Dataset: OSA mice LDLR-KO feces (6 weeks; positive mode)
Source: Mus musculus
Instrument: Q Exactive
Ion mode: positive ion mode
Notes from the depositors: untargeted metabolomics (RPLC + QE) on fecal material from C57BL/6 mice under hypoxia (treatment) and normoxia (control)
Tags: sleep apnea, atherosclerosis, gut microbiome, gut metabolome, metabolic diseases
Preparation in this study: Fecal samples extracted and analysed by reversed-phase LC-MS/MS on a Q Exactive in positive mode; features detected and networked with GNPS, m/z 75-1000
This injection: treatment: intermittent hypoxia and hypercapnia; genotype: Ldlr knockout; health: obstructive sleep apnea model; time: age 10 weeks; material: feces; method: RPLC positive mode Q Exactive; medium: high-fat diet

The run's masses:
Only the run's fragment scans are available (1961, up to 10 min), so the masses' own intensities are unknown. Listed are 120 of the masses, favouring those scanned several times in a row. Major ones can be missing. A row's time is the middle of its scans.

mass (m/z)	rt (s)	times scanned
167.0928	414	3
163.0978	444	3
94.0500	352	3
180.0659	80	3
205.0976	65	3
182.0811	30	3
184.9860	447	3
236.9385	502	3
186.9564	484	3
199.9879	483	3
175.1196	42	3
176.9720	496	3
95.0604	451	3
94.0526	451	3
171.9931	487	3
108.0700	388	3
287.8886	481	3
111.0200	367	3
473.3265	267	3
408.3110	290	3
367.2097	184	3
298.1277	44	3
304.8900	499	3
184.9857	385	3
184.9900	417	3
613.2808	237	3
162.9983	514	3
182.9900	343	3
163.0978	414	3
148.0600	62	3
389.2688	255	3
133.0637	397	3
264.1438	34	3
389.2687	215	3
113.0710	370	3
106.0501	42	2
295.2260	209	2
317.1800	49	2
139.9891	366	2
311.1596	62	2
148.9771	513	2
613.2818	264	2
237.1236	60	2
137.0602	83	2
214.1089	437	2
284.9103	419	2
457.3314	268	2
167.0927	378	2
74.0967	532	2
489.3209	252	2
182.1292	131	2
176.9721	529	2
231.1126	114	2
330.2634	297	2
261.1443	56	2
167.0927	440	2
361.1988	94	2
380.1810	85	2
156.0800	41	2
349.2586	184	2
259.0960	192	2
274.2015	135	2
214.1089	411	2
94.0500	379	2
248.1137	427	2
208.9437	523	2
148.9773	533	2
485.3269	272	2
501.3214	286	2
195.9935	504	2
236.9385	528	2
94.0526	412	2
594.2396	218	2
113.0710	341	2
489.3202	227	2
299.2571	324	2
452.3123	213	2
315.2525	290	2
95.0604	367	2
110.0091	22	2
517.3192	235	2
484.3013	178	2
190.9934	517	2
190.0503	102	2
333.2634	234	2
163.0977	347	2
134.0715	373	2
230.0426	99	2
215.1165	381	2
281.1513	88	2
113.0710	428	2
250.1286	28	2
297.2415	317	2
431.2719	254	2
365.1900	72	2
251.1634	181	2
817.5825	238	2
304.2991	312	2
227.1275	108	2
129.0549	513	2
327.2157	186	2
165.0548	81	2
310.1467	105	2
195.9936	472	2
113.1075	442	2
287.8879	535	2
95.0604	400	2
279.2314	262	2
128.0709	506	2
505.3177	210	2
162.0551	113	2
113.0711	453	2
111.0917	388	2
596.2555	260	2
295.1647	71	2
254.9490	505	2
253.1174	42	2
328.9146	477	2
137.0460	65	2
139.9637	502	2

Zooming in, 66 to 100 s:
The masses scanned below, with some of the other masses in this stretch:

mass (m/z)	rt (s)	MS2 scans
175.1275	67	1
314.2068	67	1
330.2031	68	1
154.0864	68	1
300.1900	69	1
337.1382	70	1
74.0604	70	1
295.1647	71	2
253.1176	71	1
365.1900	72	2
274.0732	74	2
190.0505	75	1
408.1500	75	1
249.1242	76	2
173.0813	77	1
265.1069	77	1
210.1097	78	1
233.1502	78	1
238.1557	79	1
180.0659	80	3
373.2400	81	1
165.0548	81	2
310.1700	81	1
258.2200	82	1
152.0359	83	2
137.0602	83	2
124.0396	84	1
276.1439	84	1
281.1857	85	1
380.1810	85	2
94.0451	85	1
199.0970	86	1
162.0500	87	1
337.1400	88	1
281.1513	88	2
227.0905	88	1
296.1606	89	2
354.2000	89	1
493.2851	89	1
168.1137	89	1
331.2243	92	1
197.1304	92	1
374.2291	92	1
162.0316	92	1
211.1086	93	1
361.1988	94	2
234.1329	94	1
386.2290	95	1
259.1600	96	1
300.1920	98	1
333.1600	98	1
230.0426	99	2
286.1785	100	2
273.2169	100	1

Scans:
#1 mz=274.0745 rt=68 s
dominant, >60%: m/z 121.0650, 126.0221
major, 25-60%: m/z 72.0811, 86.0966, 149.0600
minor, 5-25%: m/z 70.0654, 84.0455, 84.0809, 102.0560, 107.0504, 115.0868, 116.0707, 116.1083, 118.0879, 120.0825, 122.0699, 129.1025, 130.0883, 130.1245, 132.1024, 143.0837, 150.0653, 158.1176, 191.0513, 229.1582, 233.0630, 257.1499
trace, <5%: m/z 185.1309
Likely formula C11H15NO5S ([M+H]+, ion C11H16NO5S+). Class: Fatty Acyls.
Assigned peaks: 70.0654 = C4H8N+; 72.0811 = C4H10N+; 84.0455 = C4H6NO+ (loss of C7H10O4S); 84.0809 = C5H10N+ (loss of C6H6O5S); 86.0966 = C5H12N+ (loss of C6H4O5S); 102.0560 = C4H8NO2+ (loss of C7H8O3S); 107.0504 = C7H7O+ (loss of C4H9NO4S); 116.0707 = C5H10NO2+ (loss of C6H6O3S); 121.0650 = C8H9O+ (loss of C3H7NO4S); 126.0221 = C2H8NO3S+ (loss of C9H8O2); 149.0600 = C9H9O2+ (loss of C2H7NO3S); 158.1176 = C8H16NO2+ (loss of C3O3S)
Structure candidates for C11H15NO5S [M+H]+, most likely first: O=C(CCc1cccc(O)c1)NCCS(=O)(=O)O (in silico) (0.19); none of these (0.81)

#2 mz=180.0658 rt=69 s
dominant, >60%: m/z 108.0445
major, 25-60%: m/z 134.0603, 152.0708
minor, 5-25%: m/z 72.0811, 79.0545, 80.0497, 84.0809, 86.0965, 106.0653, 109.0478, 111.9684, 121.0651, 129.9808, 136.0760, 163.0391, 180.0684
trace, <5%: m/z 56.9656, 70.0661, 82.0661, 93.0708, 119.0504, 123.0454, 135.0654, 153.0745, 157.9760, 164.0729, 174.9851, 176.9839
Ion formula C9H10NO3+; adduct and structure open.
Assigned peaks: 79.0545 = C6H7+ (loss of C3H3NO3); 80.0497 = C5H6N+ (loss of C4H4O3); 106.0653 = C7H8N+ (loss of C2H2O3); 108.0445 = C6H6NO+ (loss of C3H4O2); 121.0651 = C8H9O+ (loss of CHNO2); 134.0603 = C8H8NO+ (loss of CH2O2); 136.0760 = C8H10NO+ (loss of CO2); 152.0708 = C8H10NO2+ (loss of CO); 163.0391 = C9H7O3+ (loss of NH3)
Structure candidates, most likely first: 2-[2-formyl-5-(hydroxymethyl)pyrrol-1-yl]propanoic acid, CC(C(=O)O)n1c(C=O)ccc1CO as [M+H-H2O]+ (in silico) (0.08); CC1C(=O)OCc2ccc(C=O)n21 as [M+H]+ (0.04); none of these (0.88)

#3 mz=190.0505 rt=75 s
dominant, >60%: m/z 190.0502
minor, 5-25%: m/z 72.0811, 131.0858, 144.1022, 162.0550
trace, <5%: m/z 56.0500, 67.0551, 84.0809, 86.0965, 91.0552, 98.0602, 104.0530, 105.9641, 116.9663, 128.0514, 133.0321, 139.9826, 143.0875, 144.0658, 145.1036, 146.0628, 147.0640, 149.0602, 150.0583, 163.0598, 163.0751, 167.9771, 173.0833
Tentative composition C10H8NO3+. This scan alone may not settle the call.

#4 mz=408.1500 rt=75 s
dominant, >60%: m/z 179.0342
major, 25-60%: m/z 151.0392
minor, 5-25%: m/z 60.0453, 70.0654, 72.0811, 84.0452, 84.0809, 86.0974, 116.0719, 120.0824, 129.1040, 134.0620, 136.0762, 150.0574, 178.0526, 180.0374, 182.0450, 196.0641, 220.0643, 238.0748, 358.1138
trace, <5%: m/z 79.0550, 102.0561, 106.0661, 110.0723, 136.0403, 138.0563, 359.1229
Likely formula C16H25NO11 ([M+H]+, ion C16H26NO11+). Class: Organooxygen compounds.
Assigned peaks: 60.0453 = C2H6NO+; 70.0654 = C4H8N+; 72.0811 = C4H10N+; 84.0452 = C4H6NO+; 84.0809 = C5H10N+; 86.0974 = C5H12N+; 116.0719 = C5H10NO2+; 136.0403 = C7H6NO2+; 136.0762 = C8H10NO+; 151.0392 = C8H7O3+; 179.0342 = C9H7O4+; 182.0450 = C8H8NO4+; 358.1138 = C15H20NO9+
Structure candidates for C16H25NO11 [M+H]+, most likely first: COC1(C(=O)O)CC(O)C(NC(C)=O)C(C(OC(C)=O)C(O)COC(C)=O)O1 (in silico) (0.08); COC1(C(=O)O)CC(OC(C)=O)C(NC(C)=O)C(C(O)C(O)COC(C)=O)O1 (0.04); none of these (0.88)

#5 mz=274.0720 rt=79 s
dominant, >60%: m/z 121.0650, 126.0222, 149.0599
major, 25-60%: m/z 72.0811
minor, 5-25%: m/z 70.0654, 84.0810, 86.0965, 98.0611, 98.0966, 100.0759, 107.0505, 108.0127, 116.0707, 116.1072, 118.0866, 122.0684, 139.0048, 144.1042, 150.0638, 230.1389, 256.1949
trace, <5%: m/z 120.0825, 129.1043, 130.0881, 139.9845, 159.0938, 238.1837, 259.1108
Likely formula C11H15NO5S ([M+H]+, ion C11H16NO5S+).
Assigned peaks: 70.0654 = C4H8N+; 72.0811 = C4H10N+; 84.0810 = C5H10N+ (loss of C6H6O5S); 86.0965 = C5H12N+ (loss of C6H4O5S); 98.0611 = C5H8NO+ (loss of C6H8O4S); 98.0966 = C6H12N+ (loss of C5H4O5S); 100.0759 = C5H10NO+ (loss of C6H6O4S); 107.0505 = C7H7O+ (loss of C4H9NO4S); 108.0127 = C2H6NO2S+ (loss of C9H10O3); 116.0707 = C5H10NO2+ (loss of C6H6O3S); 118.0866 = C5H12NO2+ (loss of C6H4O3S); 121.0650 = C8H9O+ (loss of C3H7NO4S); 126.0222 = C2H8NO3S+ (loss of C9H8O2); 139.0048 = C3H7O4S+ (loss of C8H9NO); 149.0599 = C9H9O2+ (loss of C2H7NO3S)
Structure candidates for C11H15NO5S [M+H]+, most likely first: O=C(CCc1cccc(O)c1)NCCS(=O)(=O)O (in silico) (0.19); none of these (0.81)

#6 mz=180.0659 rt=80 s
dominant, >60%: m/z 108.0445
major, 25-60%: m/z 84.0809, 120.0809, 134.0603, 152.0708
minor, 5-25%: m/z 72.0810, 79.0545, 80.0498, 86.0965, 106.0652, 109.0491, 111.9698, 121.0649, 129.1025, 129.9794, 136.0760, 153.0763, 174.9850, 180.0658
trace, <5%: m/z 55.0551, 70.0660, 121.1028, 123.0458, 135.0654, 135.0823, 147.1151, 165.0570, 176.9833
Ion formula C9H10NO3+; adduct and structure open.
Assigned peaks: 55.0551 = C4H7+ (loss of C5H3NO3); 79.0545 = C6H7+ (loss of C3H3NO3); 80.0498 = C5H6N+ (loss of C4H4O3); 106.0652 = C7H8N+ (loss of C2H2O3); 108.0445 = C6H6NO+ (loss of C3H4O2); 121.0649 = C8H9O+ (loss of CHNO2); 134.0603 = C8H8NO+ (loss of CH2O2); 136.0760 = C8H10NO+ (loss of CO2); 152.0708 = C8H10NO2+ (loss of CO); 180.0658 = C9H10NO3+ (precursor)
Structure candidates, most likely first: 2-[2-formyl-5-(hydroxymethyl)pyrrol-1-yl]propanoic acid, CC(C(=O)O)n1c(C=O)ccc1CO as [M+H-H2O]+ (in silico) (0.12); CC1C(=O)OCc2ccc(C=O)n21 as [M+H]+ (0.08); none of these (0.80)

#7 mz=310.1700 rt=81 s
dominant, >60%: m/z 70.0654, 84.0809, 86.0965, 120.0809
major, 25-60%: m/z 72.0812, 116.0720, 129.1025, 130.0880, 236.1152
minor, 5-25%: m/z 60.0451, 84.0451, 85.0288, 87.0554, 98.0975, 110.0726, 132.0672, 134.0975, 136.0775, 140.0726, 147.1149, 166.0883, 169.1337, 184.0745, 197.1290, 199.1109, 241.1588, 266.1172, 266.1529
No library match. No confident formula. Fragments with one fitting formula: 134.0975 C9H12N+, 120.0809 C8H10N+, 98.0975 C6H12N+, 87.0554 C3H7N2O+, 86.0965 C5H12N+, 85.0288 C4H5O2+, 84.0809 C5H10N+, 84.0451 C4H6NO+, 72.0812 C4H10N+, 70.0654 C4H8N+, 60.0451 C2H6NO+.

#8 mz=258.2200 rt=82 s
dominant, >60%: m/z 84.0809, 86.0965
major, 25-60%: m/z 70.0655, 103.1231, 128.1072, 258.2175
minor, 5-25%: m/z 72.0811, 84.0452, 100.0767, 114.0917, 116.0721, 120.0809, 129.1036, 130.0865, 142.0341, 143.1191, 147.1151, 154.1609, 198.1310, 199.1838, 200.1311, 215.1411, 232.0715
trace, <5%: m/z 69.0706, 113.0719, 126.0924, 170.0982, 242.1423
Likely formula C13H27N3O2 ([M+H]+, ion C13H28N3O2+). Class: Carboxylic acids and derivatives.
Assigned peaks: 70.0655 = C4H8N+ (loss of C9H20N2O2); 72.0811 = C4H10N+ (loss of C9H18N2O2); 84.0452 = C4H6NO+ (loss of C9H22N2O); 84.0809 = C5H10N+ (loss of C8H18N2O2); 86.0965 = C5H12N+ (loss of C8H16N2O2); 100.0767 = C5H10NO+ (loss of C8H18N2O); 103.1231 = C5H15N2+ (loss of C8H13NO2); 113.0719 = C5H9N2O+ (loss of C8H19NO); 114.0917 = C6H12NO+ (loss of C7H16N2O); 120.0809 = C8H10N+; 128.1072 = C7H14NO+ (loss of C6H14N2O); 129.1036 = C6H13N2O+ (loss of C7H15NO); 130.0865 = C6H12NO2+ (loss of C7H16N2); 143.1191 = C7H15N2O+ (loss of C6H13NO); 258.2175 = C13H28N3O2+ (precursor)

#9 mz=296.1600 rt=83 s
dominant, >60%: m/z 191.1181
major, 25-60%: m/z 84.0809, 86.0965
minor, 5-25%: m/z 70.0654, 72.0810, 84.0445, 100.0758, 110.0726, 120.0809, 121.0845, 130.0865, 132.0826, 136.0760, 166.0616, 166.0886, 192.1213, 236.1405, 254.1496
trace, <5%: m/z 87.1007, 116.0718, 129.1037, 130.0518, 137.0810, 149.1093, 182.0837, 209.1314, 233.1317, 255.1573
Likely formula C14H18N2O4 ([M+NH4]+, ion C14H22N3O4+).
Assigned peaks: 70.0654 = C4H8N+; 72.0810 = C4H10N+; 84.0445 = C4H6NO+; 84.0809 = C5H10N+; 86.0965 = C5H12N+; 100.0758 = C5H10NO+ (loss of C9H12N2O3); 116.0718 = C5H10NO2+ (loss of C9H12N2O2); 120.0809 = C8H10N+ (loss of C6H12N2O4); 130.0865 = C6H12NO2+ (loss of C8H10N2O2); 136.0760 = C8H10NO+ (loss of C6H12N2O3); 166.0616 = C7H8N3O2+ (loss of C7H14O2); 191.1181 = C11H15N2O+ (loss of C3H7NO3); 236.1405 = C12H18N3O2+ (loss of C2H4O2); 254.1496 = C12H20N3O3+ (loss of C2H2O)
Structure candidates for C14H18N2O4 [M+NH4]+, most likely first: 2-(2-acetamidopropanoylamino)-3-phenylpropanoic acid, CC(=O)NC(C)C(=O)NC(Cc1ccccc1)C(=O)O (0.10); none of these (0.90)

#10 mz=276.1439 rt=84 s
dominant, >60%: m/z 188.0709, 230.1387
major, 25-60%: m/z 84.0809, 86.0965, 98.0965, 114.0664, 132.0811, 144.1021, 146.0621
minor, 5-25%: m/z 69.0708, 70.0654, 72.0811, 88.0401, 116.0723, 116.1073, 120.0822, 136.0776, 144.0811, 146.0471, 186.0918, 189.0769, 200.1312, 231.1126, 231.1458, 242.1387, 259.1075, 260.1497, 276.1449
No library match. No confident formula. Losses from the precursor: CH2O2 to 230.1387, C5H8O4 to 144.1021. Fragments with one fitting formula: 144.0811 C10H10N+, 132.0811 C9H10N+, 120.0822 C8H10N+, 98.0965 C6H12N+, 88.0401 C3H6NO2+, 86.0965 C5H12N+, 84.0809 C5H10N+, 72.0811 C4H10N+, 70.0654 C4H8N+, 69.0708 C5H9+.

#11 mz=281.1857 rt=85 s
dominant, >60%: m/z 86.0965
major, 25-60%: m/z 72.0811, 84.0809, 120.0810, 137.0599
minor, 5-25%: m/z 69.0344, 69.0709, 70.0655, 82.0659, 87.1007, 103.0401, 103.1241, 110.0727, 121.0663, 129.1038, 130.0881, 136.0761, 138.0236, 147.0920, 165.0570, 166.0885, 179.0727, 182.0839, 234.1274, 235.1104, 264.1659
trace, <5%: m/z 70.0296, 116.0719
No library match. Formula candidates: C15H25N2O3+ 0.52. If right, neutral C15H24N2O3, [M+H]+. Assuming C15H25N2O3+: assigned ions: 147.0920 C9H11N2+, 137.0599 C8H9O2+, 136.0761 C8H10NO+, 120.0810 C8H10N+, 116.0719 C5H10NO2+, 103.1241 C5H15N2+, 103.0401 C4H7O3+, 86.0965 C5H12N+, 84.0809 C5H10N+, 82.0659 C5H8N+, 72.0811 C4H10N+, 70.0655 C4H8N+, 70.0296 C3H4NO+, 69.0709 C5H9+, 69.0344 C4H5O+.

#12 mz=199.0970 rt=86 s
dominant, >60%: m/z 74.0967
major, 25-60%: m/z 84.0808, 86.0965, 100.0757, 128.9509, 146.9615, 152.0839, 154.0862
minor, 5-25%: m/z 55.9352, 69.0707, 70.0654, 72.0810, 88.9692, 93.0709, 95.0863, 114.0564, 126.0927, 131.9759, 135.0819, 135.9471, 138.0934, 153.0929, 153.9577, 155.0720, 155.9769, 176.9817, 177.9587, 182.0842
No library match. No confident formula. Losses from the precursor: CH2O2 to 153.0929, CH2O2 + H2O to 135.0819. Fragments with one fitting formula: 126.0927 C7H12NO+, 95.0863 C7H11+, 93.0709 C7H9+, 70.0654 C4H8N+, 69.0707 C5H9+.

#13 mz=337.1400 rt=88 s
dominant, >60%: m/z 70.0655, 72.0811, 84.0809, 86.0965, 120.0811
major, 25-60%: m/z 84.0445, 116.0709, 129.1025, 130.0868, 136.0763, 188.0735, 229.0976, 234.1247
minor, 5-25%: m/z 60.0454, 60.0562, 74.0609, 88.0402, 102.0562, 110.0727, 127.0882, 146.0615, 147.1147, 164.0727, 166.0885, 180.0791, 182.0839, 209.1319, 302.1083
Likely formula C16H20N2O6 ([M+H]+, ion C16H21N2O6+). Class: Carboxylic acids and derivatives.
Assigned peaks: 60.0454 = C2H6NO+; 70.0655 = C4H8N+; 72.0811 = C4H10N+; 74.0609 = C3H8NO+; 84.0445 = C4H6NO+; 84.0809 = C5H10N+; 86.0965 = C5H12N+; 88.0402 = C3H6NO2+; 102.0562 = C4H8NO2+; 116.0709 = C5H10NO2+; 120.0811 = C8H10N+; 129.1025 = C6H13N2O+; 130.0868 = C6H12NO2+; 136.0763 = C8H10NO+; 180.0791 = C10H12O3+•; 182.0839 = C12H10N2+•; 229.0976 = C13H13N2O2+ (loss of C3H8O4); 234.1247 = C14H18O3+•

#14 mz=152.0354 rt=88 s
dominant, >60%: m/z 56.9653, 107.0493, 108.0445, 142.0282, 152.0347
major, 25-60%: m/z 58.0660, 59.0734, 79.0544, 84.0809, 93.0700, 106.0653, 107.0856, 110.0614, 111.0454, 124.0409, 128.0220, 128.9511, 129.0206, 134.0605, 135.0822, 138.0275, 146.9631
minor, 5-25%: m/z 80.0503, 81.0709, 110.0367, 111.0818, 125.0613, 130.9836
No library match. No confident formula. Losses from the precursor: CO to 124.0409. Fragments with one fitting formula: 80.0503 C5H6N+.

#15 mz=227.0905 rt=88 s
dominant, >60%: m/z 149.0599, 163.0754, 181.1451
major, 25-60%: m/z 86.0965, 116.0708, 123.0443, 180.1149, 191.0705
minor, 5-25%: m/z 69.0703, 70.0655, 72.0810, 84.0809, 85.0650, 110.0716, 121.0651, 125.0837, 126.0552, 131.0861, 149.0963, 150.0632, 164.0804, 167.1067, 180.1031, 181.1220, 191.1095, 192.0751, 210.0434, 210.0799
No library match. No confident formula. Losses from the precursor: 2 H2O to 191.0705, CH2O2 + H2O to 163.0754. Fragments with one fitting formula: 116.0708 C5H10NO2+, 84.0809 C5H10N+, 72.0810 C4H10N+, 70.0655 C4H8N+, 69.0703 C5H9+.

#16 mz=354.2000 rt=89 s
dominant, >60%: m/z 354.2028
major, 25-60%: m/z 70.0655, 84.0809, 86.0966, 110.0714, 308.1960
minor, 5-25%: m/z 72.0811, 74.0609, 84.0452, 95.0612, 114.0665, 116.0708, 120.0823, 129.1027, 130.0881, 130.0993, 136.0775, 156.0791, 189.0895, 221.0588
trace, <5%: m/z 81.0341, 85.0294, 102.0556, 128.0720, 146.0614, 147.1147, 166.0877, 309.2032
Likely formula C17H27N3O5 ([M+H]+, ion C17H28N3O5+).
Assigned peaks: 70.0655 = C4H8N+; 72.0811 = C4H10N+; 74.0609 = C3H8NO+; 81.0341 = C5H5O+; 84.0452 = C4H6NO+; 84.0809 = C5H10N+; 85.0294 = C4H5O2+; 86.0966 = C5H12N+; 95.0612 = C5H7N2+; 102.0556 = C4H8NO2+; 110.0714 = C5H8N3+; 114.0665 = C4H8N3O+; 116.0708 = C5H10NO2+; 128.0720 = C6H10NO2+; 129.1027 = C6H13N2O+; 146.0614 = C9H8NO+; 166.0877 = C9H12NO2+ (loss of C8H16N2O3); 189.0895 = C10H11N3O+•; 308.1960 = C16H26N3O3+ (loss of CH2O2); 354.2028 = C17H28N3O5+ (precursor)

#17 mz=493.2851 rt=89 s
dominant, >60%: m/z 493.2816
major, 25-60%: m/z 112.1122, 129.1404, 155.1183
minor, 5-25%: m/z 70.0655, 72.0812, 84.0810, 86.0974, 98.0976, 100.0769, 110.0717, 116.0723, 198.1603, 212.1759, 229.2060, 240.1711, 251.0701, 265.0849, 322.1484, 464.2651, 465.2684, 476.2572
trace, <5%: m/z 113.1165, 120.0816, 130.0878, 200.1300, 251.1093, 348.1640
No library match. No confident formula. Losses from the precursor: NH3 to 476.2572. Fragments with one fitting formula: 120.0816 C8H10N+, 112.1122 C7H14N+, 100.0769 C5H10NO+, 98.0976 C6H12N+, 86.0974 C5H12N+, 84.0810 C5H10N+, 72.0812 C4H10N+, 70.0655 C4H8N+.

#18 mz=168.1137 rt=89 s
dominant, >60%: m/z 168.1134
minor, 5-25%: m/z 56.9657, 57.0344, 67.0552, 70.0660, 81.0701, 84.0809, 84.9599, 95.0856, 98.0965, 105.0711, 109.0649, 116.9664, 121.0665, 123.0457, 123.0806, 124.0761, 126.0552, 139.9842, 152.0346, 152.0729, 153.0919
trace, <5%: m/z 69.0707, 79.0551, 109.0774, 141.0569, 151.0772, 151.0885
Tentative composition C8H14N3O+. This scan alone may not settle the call.

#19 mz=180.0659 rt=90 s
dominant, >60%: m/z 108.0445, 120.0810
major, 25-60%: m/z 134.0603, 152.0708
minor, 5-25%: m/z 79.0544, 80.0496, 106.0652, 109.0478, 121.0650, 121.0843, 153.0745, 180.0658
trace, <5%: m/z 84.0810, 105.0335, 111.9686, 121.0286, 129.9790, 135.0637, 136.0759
Ion formula C9H10NO3+; adduct and structure open.
Assigned peaks: 79.0544 = C6H7+ (loss of C3H3NO3); 80.0496 = C5H6N+ (loss of C4H4O3); 106.0652 = C7H8N+ (loss of C2H2O3); 108.0445 = C6H6NO+ (loss of C3H4O2); 121.0650 = C8H9O+ (loss of CHNO2); 134.0603 = C8H8NO+ (loss of CH2O2); 152.0708 = C8H10NO2+ (loss of CO); 180.0658 = C9H10NO3+ (precursor)

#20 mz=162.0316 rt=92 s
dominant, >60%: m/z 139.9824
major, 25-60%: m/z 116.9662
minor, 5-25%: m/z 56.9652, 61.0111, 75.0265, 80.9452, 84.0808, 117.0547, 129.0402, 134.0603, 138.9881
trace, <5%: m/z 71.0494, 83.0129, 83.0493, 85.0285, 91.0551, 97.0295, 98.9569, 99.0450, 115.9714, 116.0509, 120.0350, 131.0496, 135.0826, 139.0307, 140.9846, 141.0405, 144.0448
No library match. No confident formula.

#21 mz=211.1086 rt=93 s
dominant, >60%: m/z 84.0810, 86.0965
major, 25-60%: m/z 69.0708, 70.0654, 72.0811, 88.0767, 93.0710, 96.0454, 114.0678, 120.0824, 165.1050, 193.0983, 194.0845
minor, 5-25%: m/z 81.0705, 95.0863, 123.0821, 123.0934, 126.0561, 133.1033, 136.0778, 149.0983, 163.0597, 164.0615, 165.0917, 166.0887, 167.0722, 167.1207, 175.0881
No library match. Formula candidates: C10H15N2O3+ 0.79. If right, neutral C10H14N2O3, [M+H]+. Assuming C10H15N2O3+: fragment formulas: 193.0983 C10H13N2O2+, 175.0881 C10H11N2O+, 126.0561 C6H8NO2+, 96.0454 C5H6NO+, 95.0863 C7H11+, 93.0710 C7H9+, 88.0767 C4H10NO+, 86.0965 C5H12N+, 84.0810 C5H10N+, 81.0705 C6H9+, 72.0811 C4H10N+, 70.0654 C4H8N+, 69.0708 C5H9+. Losses from the precursor: H2O to 193.0983, 2 H2O to 175.0881, C2H5NO2 to 136.0778.

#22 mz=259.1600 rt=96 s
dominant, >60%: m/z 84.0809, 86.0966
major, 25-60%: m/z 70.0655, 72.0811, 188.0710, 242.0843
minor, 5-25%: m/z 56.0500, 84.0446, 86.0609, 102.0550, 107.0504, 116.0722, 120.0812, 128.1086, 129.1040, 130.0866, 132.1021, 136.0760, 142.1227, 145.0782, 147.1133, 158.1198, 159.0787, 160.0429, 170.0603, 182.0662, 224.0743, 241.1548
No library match. No confident formula. Fragments with one fitting formula: 86.0966 C5H12N+, 86.0609 C4H8NO+, 84.0809 C5H10N+, 84.0446 C4H6NO+, 72.0811 C4H10N+, 70.0655 C4H8N+, 56.0500 C3H6N+.

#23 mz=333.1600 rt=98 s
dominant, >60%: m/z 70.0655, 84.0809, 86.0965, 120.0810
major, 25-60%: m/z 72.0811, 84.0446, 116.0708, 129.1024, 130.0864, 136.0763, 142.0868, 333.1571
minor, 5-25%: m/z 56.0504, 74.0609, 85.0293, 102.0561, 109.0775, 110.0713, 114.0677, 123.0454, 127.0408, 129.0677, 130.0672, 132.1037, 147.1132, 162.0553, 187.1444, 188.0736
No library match. Formula candidates: C21H21N2O2+ 0.39. Fragments with one fitting formula: 123.0454 C7H7O2+, 120.0810 C8H10N+, 116.0708 C5H10NO2+, 102.0561 C4H8NO2+, 86.0965 C5H12N+, 85.0293 C4H5O2+, 84.0809 C5H10N+, 84.0446 C4H6NO+, 74.0609 C3H8NO+, 72.0811 C4H10N+, 70.0655 C4H8N+, 56.0504 C3H6N+.

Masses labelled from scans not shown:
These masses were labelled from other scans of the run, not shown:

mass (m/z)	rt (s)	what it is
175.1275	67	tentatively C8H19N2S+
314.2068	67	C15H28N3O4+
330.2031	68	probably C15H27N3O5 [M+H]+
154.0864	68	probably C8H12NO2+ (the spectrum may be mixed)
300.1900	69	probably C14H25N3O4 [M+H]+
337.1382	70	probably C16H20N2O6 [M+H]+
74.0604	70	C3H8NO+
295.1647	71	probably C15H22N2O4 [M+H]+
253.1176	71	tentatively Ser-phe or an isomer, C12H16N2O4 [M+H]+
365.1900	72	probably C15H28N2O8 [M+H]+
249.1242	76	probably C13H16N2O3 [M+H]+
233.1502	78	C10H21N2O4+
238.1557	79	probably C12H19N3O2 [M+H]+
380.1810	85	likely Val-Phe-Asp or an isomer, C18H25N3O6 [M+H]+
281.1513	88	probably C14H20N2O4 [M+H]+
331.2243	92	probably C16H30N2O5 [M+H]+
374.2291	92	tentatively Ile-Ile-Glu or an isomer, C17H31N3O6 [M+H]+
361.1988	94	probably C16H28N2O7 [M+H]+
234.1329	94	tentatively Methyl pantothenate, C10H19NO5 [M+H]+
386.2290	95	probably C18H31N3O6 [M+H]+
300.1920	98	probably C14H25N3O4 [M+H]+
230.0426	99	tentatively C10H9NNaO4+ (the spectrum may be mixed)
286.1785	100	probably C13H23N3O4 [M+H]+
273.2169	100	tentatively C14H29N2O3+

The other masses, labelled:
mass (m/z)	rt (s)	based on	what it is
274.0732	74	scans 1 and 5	probably C11H15NO5S [M+H]+
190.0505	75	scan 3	tentatively C10H8NO3+
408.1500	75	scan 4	probably C16H25NO11 [M+H]+
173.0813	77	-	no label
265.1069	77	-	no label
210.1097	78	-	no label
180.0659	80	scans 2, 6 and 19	C9H10NO3+
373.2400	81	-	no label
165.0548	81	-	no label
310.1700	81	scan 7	no label
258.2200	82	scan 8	probably C13H27N3O2 [M+H]+
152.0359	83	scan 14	no label
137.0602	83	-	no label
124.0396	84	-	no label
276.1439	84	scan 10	no label
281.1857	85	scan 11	no label
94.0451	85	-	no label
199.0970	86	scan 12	no label
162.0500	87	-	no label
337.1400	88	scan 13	probably C16H20N2O6 [M+H]+
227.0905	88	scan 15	no label
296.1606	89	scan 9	probably C14H18N2O4 [M+NH4]+
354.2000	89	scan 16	probably C17H27N3O5 [M+H]+
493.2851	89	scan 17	no label
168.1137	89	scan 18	tentatively C8H14N3O+
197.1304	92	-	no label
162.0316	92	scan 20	no label
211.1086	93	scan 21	no label
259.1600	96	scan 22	no label
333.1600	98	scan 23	no label